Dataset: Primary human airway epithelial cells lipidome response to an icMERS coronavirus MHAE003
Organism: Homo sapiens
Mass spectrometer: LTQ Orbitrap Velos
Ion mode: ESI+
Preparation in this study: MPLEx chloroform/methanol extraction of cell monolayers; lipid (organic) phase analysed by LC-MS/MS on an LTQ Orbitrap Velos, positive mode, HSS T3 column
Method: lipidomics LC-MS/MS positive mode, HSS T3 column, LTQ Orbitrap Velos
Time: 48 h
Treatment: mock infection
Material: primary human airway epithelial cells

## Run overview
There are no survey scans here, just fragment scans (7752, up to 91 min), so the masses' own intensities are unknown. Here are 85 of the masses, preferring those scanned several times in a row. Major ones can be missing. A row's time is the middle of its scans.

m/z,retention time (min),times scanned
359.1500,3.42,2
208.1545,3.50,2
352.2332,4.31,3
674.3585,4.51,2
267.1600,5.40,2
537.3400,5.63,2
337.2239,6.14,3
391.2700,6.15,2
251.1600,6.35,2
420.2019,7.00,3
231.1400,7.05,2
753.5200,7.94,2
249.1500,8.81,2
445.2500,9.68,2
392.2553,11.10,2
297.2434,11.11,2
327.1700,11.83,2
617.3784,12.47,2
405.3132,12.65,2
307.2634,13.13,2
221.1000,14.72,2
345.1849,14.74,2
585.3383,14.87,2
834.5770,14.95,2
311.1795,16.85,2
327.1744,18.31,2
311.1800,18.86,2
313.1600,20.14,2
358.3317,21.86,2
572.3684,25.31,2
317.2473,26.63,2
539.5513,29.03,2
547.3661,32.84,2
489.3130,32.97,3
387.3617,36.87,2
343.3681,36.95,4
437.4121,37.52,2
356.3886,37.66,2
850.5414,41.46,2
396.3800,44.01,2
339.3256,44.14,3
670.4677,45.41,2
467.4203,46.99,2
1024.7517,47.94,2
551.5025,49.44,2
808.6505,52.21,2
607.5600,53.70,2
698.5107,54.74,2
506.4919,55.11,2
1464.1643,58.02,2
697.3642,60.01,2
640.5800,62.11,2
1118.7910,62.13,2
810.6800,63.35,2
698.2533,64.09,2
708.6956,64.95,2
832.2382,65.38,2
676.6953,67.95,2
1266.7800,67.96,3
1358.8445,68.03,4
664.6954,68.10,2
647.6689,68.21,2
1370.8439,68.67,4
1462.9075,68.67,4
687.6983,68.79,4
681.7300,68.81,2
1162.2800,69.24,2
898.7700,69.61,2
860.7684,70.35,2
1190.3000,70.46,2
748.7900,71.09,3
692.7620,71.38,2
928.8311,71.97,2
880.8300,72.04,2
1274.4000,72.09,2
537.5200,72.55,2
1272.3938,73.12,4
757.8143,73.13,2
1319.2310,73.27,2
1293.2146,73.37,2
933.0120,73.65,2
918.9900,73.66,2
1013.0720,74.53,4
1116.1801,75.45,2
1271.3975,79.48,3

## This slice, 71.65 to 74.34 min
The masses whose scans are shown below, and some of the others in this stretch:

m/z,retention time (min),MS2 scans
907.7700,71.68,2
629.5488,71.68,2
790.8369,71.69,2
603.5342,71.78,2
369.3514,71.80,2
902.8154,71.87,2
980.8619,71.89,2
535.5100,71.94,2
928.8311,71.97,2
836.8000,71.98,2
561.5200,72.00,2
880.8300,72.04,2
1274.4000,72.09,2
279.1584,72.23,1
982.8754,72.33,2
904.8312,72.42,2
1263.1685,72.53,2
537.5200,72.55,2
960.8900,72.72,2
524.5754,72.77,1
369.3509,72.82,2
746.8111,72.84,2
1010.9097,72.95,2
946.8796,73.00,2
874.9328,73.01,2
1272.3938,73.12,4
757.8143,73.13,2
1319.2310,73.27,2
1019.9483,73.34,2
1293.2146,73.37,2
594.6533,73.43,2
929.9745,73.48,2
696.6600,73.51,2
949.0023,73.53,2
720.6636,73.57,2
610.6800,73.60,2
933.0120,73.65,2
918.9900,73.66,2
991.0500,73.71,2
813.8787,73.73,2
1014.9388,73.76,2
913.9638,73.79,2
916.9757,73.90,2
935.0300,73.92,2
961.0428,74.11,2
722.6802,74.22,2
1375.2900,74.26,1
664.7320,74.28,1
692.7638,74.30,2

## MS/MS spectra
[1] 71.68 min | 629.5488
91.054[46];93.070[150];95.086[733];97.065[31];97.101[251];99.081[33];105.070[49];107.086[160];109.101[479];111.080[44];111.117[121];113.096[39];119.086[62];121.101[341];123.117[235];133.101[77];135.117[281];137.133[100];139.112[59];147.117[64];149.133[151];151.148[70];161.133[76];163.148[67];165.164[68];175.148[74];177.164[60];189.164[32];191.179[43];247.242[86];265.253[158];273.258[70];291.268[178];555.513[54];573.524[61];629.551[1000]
Ion formula probably C41H73O4+.
Assigned peaks: m/z 629.551 C41H73O4+ precursor; m/z 573.524 C38H69O3+; m/z 555.513 C38H67O2+; m/z 291.268 C20H35O+; m/z 273.258 C20H33+; m/z 265.253 C18H33O+; m/z 247.242 C18H31+; m/z 191.179 C14H23+; m/z 189.164 C14H21+; m/z 177.164 C13H21+; m/z 175.148 C13H19+; m/z 165.164 C12H21+; m/z 163.148 C12H19+; m/z 161.133 C12H17+; m/z 151.148 C11H19+; m/z 149.133 C11H17+; m/z 147.117 C11H15+; m/z 139.112 C9H15O+; m/z 137.133 C10H17+; m/z 135.117 C10H15+; m/z 133.101 C10H13+; m/z 123.117 C9H15+; m/z 121.101 C9H13+; m/z 119.086 C9H11+; m/z 113.096 C7H13O+; m/z 111.117 C8H15+; m/z 111.080 C7H11O+; m/z 109.101 C8H13+; m/z 107.086 C8H11+; m/z 105.070 C8H9+; m/z 99.081 C6H11O+; m/z 97.101 C7H13+; m/z 97.065 C6H9O+; m/z 95.086 C7H11+; m/z 93.070 C7H9+; m/z 91.054 C7H7+

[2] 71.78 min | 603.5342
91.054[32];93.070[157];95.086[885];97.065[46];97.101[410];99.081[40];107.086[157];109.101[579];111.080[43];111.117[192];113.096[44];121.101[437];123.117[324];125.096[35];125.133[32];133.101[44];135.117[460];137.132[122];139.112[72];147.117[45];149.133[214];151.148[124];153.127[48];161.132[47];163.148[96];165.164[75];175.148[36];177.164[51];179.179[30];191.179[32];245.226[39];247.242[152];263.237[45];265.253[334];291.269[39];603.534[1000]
Ion formula C39H71O4+; adduct and structure open. Confidence 1.00. Likely class: Glycerolipids.
Assigned peaks: m/z 603.534 C39H71O4+ precursor; m/z 291.269 C20H35O+; m/z 265.253 C18H33O+; m/z 263.237 C18H31O+; m/z 247.242 C18H31+; m/z 245.226 C18H29+; m/z 177.164 C13H21+; m/z 175.148 C13H19+; m/z 165.164 C12H21+; m/z 163.148 C12H19+; m/z 161.132 C12H17+; m/z 153.127 C10H17O+; m/z 151.148 C11H19+; m/z 149.133 C11H17+; m/z 147.117 C11H15+; m/z 139.112 C9H15O+; m/z 137.132 C10H17+; m/z 135.117 C10H15+; m/z 133.101 C10H13+; m/z 123.117 C9H15+; m/z 121.101 C9H13+; m/z 113.096 C7H13O+; m/z 111.117 C8H15+; m/z 111.080 C7H11O+; m/z 109.101 C8H13+; m/z 107.086 C8H11+; m/z 99.081 C6H11O+; m/z 97.101 C7H13+; m/z 97.065 C6H9O+; m/z 95.086 C7H11+; m/z 93.070 C7H9+

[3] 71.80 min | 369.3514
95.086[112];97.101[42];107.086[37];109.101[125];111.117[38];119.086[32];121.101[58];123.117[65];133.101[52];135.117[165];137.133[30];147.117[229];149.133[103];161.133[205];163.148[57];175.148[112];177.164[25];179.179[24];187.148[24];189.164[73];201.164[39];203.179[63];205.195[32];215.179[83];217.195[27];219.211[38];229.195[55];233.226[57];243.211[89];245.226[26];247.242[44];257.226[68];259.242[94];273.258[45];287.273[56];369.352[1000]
Ion formula C27H45+; adduct and structure open. Confidence 1.00. Likely class: Steroids and steroid derivatives.
Assigned peaks: m/z 369.352 C27H45+ precursor; m/z 287.273 C21H35+; m/z 273.258 C20H33+; m/z 259.242 C19H31+; m/z 257.226 C19H29+; m/z 247.242 C18H31+; m/z 245.226 C18H29+; m/z 243.211 C18H27+; m/z 233.226 C17H29+; m/z 229.195 C17H25+; m/z 219.211 C16H27+; m/z 217.195 C16H25+; m/z 215.179 C16H23+; m/z 205.195 C15H25+; m/z 203.179 C15H23+; m/z 201.164 C15H21+; m/z 189.164 C14H21+; m/z 187.148 C14H19+; m/z 179.179 C13H23+; m/z 177.164 C13H21+; m/z 175.148 C13H19+; m/z 163.148 C12H19+; m/z 161.133 C12H17+; m/z 149.133 C11H17+; m/z 147.117 C11H15+; m/z 137.133 C10H17+; m/z 135.117 C10H15+; m/z 133.101 C10H13+; m/z 123.117 C9H15+; m/z 121.101 C9H13+; m/z 119.086 C9H11+; m/z 111.117 C8H15+; m/z 109.101 C8H13+; m/z 107.086 C8H11+; m/z 97.101 C7H13+; m/z 95.086 C7H11+

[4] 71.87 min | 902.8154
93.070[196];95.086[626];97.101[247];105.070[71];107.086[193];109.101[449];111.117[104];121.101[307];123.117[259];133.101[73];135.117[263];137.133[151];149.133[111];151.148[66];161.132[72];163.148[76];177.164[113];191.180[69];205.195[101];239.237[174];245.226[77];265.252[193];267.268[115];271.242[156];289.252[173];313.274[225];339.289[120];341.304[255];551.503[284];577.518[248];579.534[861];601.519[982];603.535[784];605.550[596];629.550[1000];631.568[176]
Level 3: TG 54:3 | C57H104O6 | [M+NH4]+. Only the total of carbons and double bonds is known.
Assigned peaks: m/z 631.568 C41H75O4+; m/z 629.550 C41H73O4+; m/z 605.550 C39H73O4+; m/z 603.535 C39H71O4+; m/z 601.519 C39H69O4+; m/z 579.534 C37H71O4+; m/z 577.518 C37H69O4+; m/z 551.503 C35H67O4+; m/z 341.304 C21H41O3+; m/z 339.289 C21H39O3+; m/z 313.274 C19H37O3+; m/z 289.252 C20H33O+; m/z 271.242 C20H31+; m/z 267.268 C18H35O+; m/z 265.252 C18H33O+; m/z 245.226 C18H29+; m/z 239.237 C16H31O+; m/z 205.195 C15H25+; m/z 191.180 C14H23+; m/z 177.164 C13H21+; m/z 163.148 C12H19+; m/z 161.132 C12H17+; m/z 151.148 C11H19+; m/z 149.133 C11H17+; m/z 137.133 C10H17+; m/z 135.117 C10H15+; m/z 133.101 C10H13+; m/z 123.117 C9H15+; m/z 121.101 C9H13+; m/z 111.117 C8H15+; m/z 109.101 C8H13+; m/z 107.086 C8H11+; m/z 105.070 C8H9+; m/z 97.101 C7H13+; m/z 95.086 C7H11+; m/z 93.070 C7H9+

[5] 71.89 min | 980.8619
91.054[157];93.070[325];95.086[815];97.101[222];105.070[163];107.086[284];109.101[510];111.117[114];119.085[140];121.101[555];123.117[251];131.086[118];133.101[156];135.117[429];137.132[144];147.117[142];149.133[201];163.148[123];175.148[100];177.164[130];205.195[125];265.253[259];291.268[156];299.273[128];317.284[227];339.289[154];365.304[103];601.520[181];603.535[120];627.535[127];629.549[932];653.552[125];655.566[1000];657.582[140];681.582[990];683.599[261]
[M+NH4]+ of TG 60:6, C63H110O6 (rule-based lipid annotation). Only the total of carbons and double bonds is known.
Assigned peaks: m/z 683.599 C45H79O4+; m/z 681.582 C45H77O4+; m/z 657.582 C43H77O4+; m/z 655.566 C43H75O4+; m/z 653.552 C43H73O4+; m/z 629.549 C41H73O4+; m/z 627.535 C41H71O4+; m/z 603.535 C39H71O4+; m/z 601.520 C39H69O4+; m/z 365.304 C23H41O3+; m/z 339.289 C21H39O3+; m/z 317.284 C22H37O+; m/z 299.273 C22H35+; m/z 291.268 C20H35O+; m/z 265.253 C18H33O+; m/z 205.195 C15H25+; m/z 177.164 C13H21+; m/z 175.148 C13H19+; m/z 163.148 C12H19+; m/z 149.133 C11H17+; m/z 147.117 C11H15+; m/z 137.132 C10H17+; m/z 135.117 C10H15+; m/z 133.101 C10H13+; m/z 131.086 C10H11+; m/z 123.117 C9H15+; m/z 121.101 C9H13+; m/z 119.085 C9H11+; m/z 111.117 C8H15+; m/z 109.101 C8H13+; m/z 107.086 C8H11+; m/z 105.070 C8H9+; m/z 97.101 C7H13+; m/z 95.086 C7H11+; m/z 93.070 C7H9+; m/z 91.054 C7H7+

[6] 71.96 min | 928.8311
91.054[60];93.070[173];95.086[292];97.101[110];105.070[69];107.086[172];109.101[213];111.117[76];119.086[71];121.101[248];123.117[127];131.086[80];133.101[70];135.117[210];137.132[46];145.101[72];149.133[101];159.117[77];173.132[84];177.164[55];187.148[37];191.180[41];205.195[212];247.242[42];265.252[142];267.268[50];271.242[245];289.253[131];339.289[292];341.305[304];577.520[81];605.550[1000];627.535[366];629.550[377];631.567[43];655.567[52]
Level 3: TG 56:4 | C59H106O6 | [M+NH4]+. Sum composition; the individual chains are not resolved.
Assigned peaks: m/z 655.567 C43H75O4+; m/z 631.567 C41H75O4+; m/z 629.550 C41H73O4+; m/z 627.535 C41H71O4+; m/z 605.550 C39H73O4+; m/z 577.520 C37H69O4+; m/z 341.305 C21H41O3+; m/z 339.289 C21H39O3+; m/z 289.253 C20H33O+; m/z 271.242 C20H31+; m/z 267.268 C18H35O+; m/z 265.252 C18H33O+; m/z 247.242 C18H31+; m/z 205.195 C15H25+; m/z 191.180 C14H23+; m/z 177.164 C13H21+; m/z 173.132 C13H17+; m/z 159.117 C12H15+; m/z 149.133 C11H17+; m/z 145.101 C11H13+; m/z 137.132 C10H17+; m/z 135.117 C10H15+; m/z 133.101 C10H13+; m/z 131.086 C10H11+; m/z 123.117 C9H15+; m/z 121.101 C9H13+; m/z 119.086 C9H11+; m/z 111.117 C8H15+; m/z 109.101 C8H13+; m/z 107.086 C8H11+; m/z 105.070 C8H9+; m/z 97.101 C7H13+; m/z 95.086 C7H11+; m/z 93.070 C7H9+; m/z 91.054 C7H7+

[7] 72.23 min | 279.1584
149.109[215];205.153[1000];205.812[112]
Ion formula probably C16H23O4+. Some main peaks are unassigned, so the spectrum may be mixed.

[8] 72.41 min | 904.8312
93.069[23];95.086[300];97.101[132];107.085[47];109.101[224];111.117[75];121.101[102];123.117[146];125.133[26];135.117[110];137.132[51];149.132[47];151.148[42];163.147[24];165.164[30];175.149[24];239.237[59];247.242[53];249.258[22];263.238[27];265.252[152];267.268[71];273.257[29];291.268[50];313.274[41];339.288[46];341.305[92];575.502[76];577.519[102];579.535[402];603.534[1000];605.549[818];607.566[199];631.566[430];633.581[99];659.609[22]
triacylglycerol; TG 54:2; C57H106O6; [M+NH4]+. Only the total of carbons and double bonds is known.
Assigned peaks: m/z 633.581 C41H77O4+; m/z 631.566 C41H75O4+; m/z 607.566 C39H75O4+; m/z 605.549 C39H73O4+; m/z 603.534 C39H71O4+; m/z 579.535 C37H71O4+; m/z 577.519 C37H69O4+; m/z 575.502 C37H67O4+; m/z 341.305 C21H41O3+; m/z 339.288 C21H39O3+; m/z 313.274 C19H37O3+; m/z 291.268 C20H35O+; m/z 267.268 C18H35O+; m/z 265.252 C18H33O+; m/z 247.242 C18H31+; m/z 239.237 C16H31O+; m/z 151.148 C11H19+; m/z 149.132 C11H17+; m/z 137.132 C10H17+; m/z 135.117 C10H15+; m/z 123.117 C9H15+; m/z 121.101 C9H13+; m/z 111.117 C8H15+; m/z 109.101 C8H13+; m/z 107.085 C8H11+; m/z 97.101 C7H13+; m/z 95.086 C7H11+

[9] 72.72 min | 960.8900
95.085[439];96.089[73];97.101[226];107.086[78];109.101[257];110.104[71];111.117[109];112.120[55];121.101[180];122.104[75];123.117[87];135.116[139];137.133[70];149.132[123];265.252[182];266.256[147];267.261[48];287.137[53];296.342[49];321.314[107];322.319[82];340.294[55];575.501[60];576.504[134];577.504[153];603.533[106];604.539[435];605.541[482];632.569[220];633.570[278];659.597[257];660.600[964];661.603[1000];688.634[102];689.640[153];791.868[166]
Formula only (level 4): ion C61H118NO6+; adduct uncertain.
Assigned peaks: m/z 689.640 C45H85O4+; m/z 688.634 C45H84O4+•; m/z 661.603 C42H79NO4+•; m/z 659.597 C43H79O4+; m/z 633.570 C40H75NO4+•; m/z 605.541 C38H71NO4+•; m/z 604.539 C39H72O4+•; m/z 603.533 C39H71O4+; m/z 577.504 C36H67NO4+•; m/z 575.501 C37H67O4+; m/z 321.314 C22H41O+; m/z 265.252 C18H33O+; m/z 149.132 C11H17+; m/z 137.133 C10H17+; m/z 135.116 C10H15+; m/z 123.117 C9H15+; m/z 121.101 C9H13+; m/z 111.117 C8H15+; m/z 109.101 C8H13+; m/z 107.086 C8H11+; m/z 97.101 C7H13+; m/z 95.085 C7H11+

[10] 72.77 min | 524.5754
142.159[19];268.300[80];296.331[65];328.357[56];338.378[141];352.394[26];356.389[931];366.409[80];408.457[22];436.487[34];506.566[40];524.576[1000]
Ion formula C35H74NO+; adduct and structure open. Confidence 0.98. Likely class: Organonitrogen compounds.
Assigned peaks: m/z 524.576 C35H74NO+ precursor; m/z 506.566 C35H72N+; m/z 366.409 C25H52N+; m/z 356.389 C23H50NO+; m/z 338.378 C23H48N+; m/z 328.357 C21H46NO+; m/z 296.331 C20H42N+; m/z 268.300 C18H38N+

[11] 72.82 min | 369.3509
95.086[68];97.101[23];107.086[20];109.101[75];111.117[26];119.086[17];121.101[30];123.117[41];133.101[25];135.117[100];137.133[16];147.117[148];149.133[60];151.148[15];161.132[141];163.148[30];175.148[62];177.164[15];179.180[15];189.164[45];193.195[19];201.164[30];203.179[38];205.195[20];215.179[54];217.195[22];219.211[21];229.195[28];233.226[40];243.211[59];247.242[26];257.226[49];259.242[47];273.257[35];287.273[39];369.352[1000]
Ion formula C27H45+; adduct and structure open. Confidence 1.00. Likely class: Steroids and steroid derivatives.
Assigned peaks: m/z 369.352 C27H45+ precursor; m/z 287.273 C21H35+; m/z 273.257 C20H33+; m/z 259.242 C19H31+; m/z 257.226 C19H29+; m/z 247.242 C18H31+; m/z 243.211 C18H27+; m/z 233.226 C17H29+; m/z 229.195 C17H25+; m/z 219.211 C16H27+; m/z 217.195 C16H25+; m/z 215.179 C16H23+; m/z 205.195 C15H25+; m/z 203.179 C15H23+; m/z 201.164 C15H21+; m/z 193.195 C14H25+; m/z 189.164 C14H21+; m/z 179.180 C13H23+; m/z 177.164 C13H21+; m/z 175.148 C13H19+; m/z 163.148 C12H19+; m/z 161.132 C12H17+; m/z 151.148 C11H19+; m/z 149.133 C11H17+; m/z 147.117 C11H15+; m/z 137.133 C10H17+; m/z 135.117 C10H15+; m/z 133.101 C10H13+; m/z 123.117 C9H15+; m/z 121.101 C9H13+; m/z 119.086 C9H11+; m/z 111.117 C8H15+; m/z 109.101 C8H13+; m/z 107.086 C8H11+; m/z 97.101 C7H13+; m/z 95.086 C7H11+

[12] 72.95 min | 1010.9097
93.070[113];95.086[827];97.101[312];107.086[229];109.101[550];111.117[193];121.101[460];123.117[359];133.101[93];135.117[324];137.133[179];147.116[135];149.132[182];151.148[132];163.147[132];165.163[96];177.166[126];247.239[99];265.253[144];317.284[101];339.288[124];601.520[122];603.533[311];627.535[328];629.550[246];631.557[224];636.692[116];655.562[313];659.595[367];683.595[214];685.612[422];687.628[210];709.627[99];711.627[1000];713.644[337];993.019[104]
Ion formula C65H120NO6+; adduct and structure open. Confidence 0.99. Likely class: Glycerolipids.
Assigned peaks: m/z 713.644 C47H85O4+; m/z 711.627 C47H83O4+; m/z 687.628 C45H83O4+; m/z 685.612 C45H81O4+; m/z 683.595 C45H79O4+; m/z 659.595 C43H79O4+; m/z 655.562 C43H75O4+; m/z 631.557 C40H73NO4+•; m/z 629.550 C41H73O4+; m/z 627.535 C41H71O4+; m/z 603.533 C39H71O4+; m/z 601.520 C39H69O4+; m/z 339.288 C21H39O3+; m/z 317.284 C22H37O+; m/z 265.253 C18H33O+; m/z 165.163 C12H21+; m/z 163.147 C12H19+; m/z 151.148 C11H19+; m/z 149.132 C11H17+; m/z 147.116 C11H15+; m/z 137.133 C10H17+; m/z 135.117 C10H15+; m/z 133.101 C10H13+; m/z 123.117 C9H15+; m/z 121.101 C9H13+; m/z 111.117 C8H15+; m/z 109.101 C8H13+; m/z 107.086 C8H11+; m/z 97.101 C7H13+; m/z 95.086 C7H11+; m/z 93.070 C7H9+

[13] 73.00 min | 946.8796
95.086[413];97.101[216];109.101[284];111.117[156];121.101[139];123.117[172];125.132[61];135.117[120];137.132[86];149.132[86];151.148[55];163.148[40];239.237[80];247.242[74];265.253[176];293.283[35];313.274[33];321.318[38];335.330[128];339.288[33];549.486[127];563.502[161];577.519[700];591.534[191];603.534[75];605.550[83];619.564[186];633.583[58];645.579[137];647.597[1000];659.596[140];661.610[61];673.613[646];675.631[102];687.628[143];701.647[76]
[M+NH4]+ of TG 57:2, C60H112O6 (rule-based lipid annotation).
Assigned peaks: m/z 701.647 C46H85O4+; m/z 687.628 C45H83O4+; m/z 675.631 C44H83O4+; m/z 673.613 C44H81O4+; m/z 661.610 C43H81O4+; m/z 659.596 C43H79O4+; m/z 647.597 C42H79O4+; m/z 645.579 C42H77O4+; m/z 633.583 C41H77O4+; m/z 619.564 C40H75O4+; m/z 605.550 C39H73O4+; m/z 603.534 C39H71O4+; m/z 591.534 C38H71O4+; m/z 577.519 C37H69O4+; m/z 563.502 C36H67O4+; m/z 549.486 C35H65O4+; m/z 335.330 C23H43O+; m/z 265.253 C18H33O+; m/z 247.242 C18H31+; m/z 239.237 C16H31O+; m/z 163.148 C12H19+; m/z 151.148 C11H19+; m/z 149.132 C11H17+; m/z 137.132 C10H17+; m/z 135.117 C10H15+; m/z 125.132 C9H17+; m/z 123.117 C9H15+; m/z 121.101 C9H13+; m/z 111.117 C8H15+; m/z 109.101 C8H13+; m/z 97.101 C7H13+; m/z 95.086 C7H11+

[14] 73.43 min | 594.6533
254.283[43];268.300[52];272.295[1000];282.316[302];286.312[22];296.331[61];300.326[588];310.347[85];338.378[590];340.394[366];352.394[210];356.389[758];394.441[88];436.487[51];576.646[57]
Ion formula C40H84NO+; adduct and structure open. Confidence 0.97. Likely class: Organonitrogen compounds.
Assigned peaks: m/z 576.646 C40H82N+; m/z 436.487 C30H62N+; m/z 394.441 C27H56N+; m/z 356.389 C23H50NO+; m/z 352.394 C24H50N+; m/z 340.394 C23H50N+; m/z 338.378 C23H48N+; m/z 310.347 C21H44N+; m/z 300.326 C19H42NO+; m/z 296.331 C20H42N+; m/z 282.316 C19H40N+; m/z 272.295 C17H38NO+; m/z 268.300 C18H38N+; m/z 254.283 C17H36N+

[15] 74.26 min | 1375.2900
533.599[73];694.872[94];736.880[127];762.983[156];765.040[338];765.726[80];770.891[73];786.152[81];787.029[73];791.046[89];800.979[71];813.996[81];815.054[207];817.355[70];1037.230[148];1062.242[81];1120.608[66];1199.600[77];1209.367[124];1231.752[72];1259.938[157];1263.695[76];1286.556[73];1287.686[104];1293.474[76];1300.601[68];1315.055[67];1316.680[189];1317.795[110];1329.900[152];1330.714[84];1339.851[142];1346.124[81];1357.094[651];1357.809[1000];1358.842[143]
Ion formula probably C94H168NO4+. Another ion of the same compound would help confirm this.

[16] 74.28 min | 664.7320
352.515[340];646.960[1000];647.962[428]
Reads as inorganic or metal-containing ion. This scan alone may not settle the call. Confidence 0.76.

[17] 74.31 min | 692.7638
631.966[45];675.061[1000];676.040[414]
Reads as inorganic or metal-containing ion. This scan alone may not settle the call. Confidence 0.78.

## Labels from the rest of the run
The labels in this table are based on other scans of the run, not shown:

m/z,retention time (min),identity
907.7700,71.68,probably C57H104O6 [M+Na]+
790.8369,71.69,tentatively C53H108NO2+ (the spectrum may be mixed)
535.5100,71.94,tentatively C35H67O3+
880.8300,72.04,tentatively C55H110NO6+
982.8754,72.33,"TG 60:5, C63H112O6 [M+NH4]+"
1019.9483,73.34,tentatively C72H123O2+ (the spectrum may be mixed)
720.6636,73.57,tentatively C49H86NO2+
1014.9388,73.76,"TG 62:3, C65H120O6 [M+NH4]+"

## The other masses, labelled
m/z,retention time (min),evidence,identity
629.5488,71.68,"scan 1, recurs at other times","tentatively C41H73O4+ (perhaps background, or a peak's tail)"
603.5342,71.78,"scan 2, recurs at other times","C39H71O4+ (perhaps background, or a peak's tail)"
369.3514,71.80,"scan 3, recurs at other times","C27H45+ (perhaps background, or a peak's tail)"
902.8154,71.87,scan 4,"TG 54:3, C57H104O6 [M+NH4]+"
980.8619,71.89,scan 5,"TG 60:6, C63H110O6 [M+NH4]+"
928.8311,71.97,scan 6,"TG 56:4, C59H106O6 [M+NH4]+"
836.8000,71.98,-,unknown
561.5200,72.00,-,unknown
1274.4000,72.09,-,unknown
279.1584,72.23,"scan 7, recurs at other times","tentatively C16H23O4+ (the spectrum may be mixed) (perhaps background, or a peak's tail)"
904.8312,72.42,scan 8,"TG 54:2, C57H106O6 [M+NH4]+"
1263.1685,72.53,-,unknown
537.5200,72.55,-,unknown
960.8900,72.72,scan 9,C61H118NO6+
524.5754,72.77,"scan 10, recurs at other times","C35H74NO+ (perhaps background, or a peak's tail)"
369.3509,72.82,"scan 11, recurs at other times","C27H45+ (perhaps background, or a peak's tail)"
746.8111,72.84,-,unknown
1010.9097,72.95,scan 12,C65H120NO6+
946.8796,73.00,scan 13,"TG 57:2, C60H112O6 [M+NH4]+"
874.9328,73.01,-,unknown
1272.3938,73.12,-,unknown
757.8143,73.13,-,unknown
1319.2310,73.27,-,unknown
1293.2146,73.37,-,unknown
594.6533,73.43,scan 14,C40H84NO+
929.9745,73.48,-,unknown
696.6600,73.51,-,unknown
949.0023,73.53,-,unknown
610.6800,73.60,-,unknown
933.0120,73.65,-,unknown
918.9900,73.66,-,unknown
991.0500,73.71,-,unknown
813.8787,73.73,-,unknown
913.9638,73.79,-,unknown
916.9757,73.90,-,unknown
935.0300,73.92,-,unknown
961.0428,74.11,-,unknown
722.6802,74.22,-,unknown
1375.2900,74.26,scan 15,tentatively C94H168NO4+
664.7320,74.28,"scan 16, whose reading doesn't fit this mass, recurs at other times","unknown (perhaps background, or a peak's tail)"
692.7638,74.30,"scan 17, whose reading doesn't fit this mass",unknown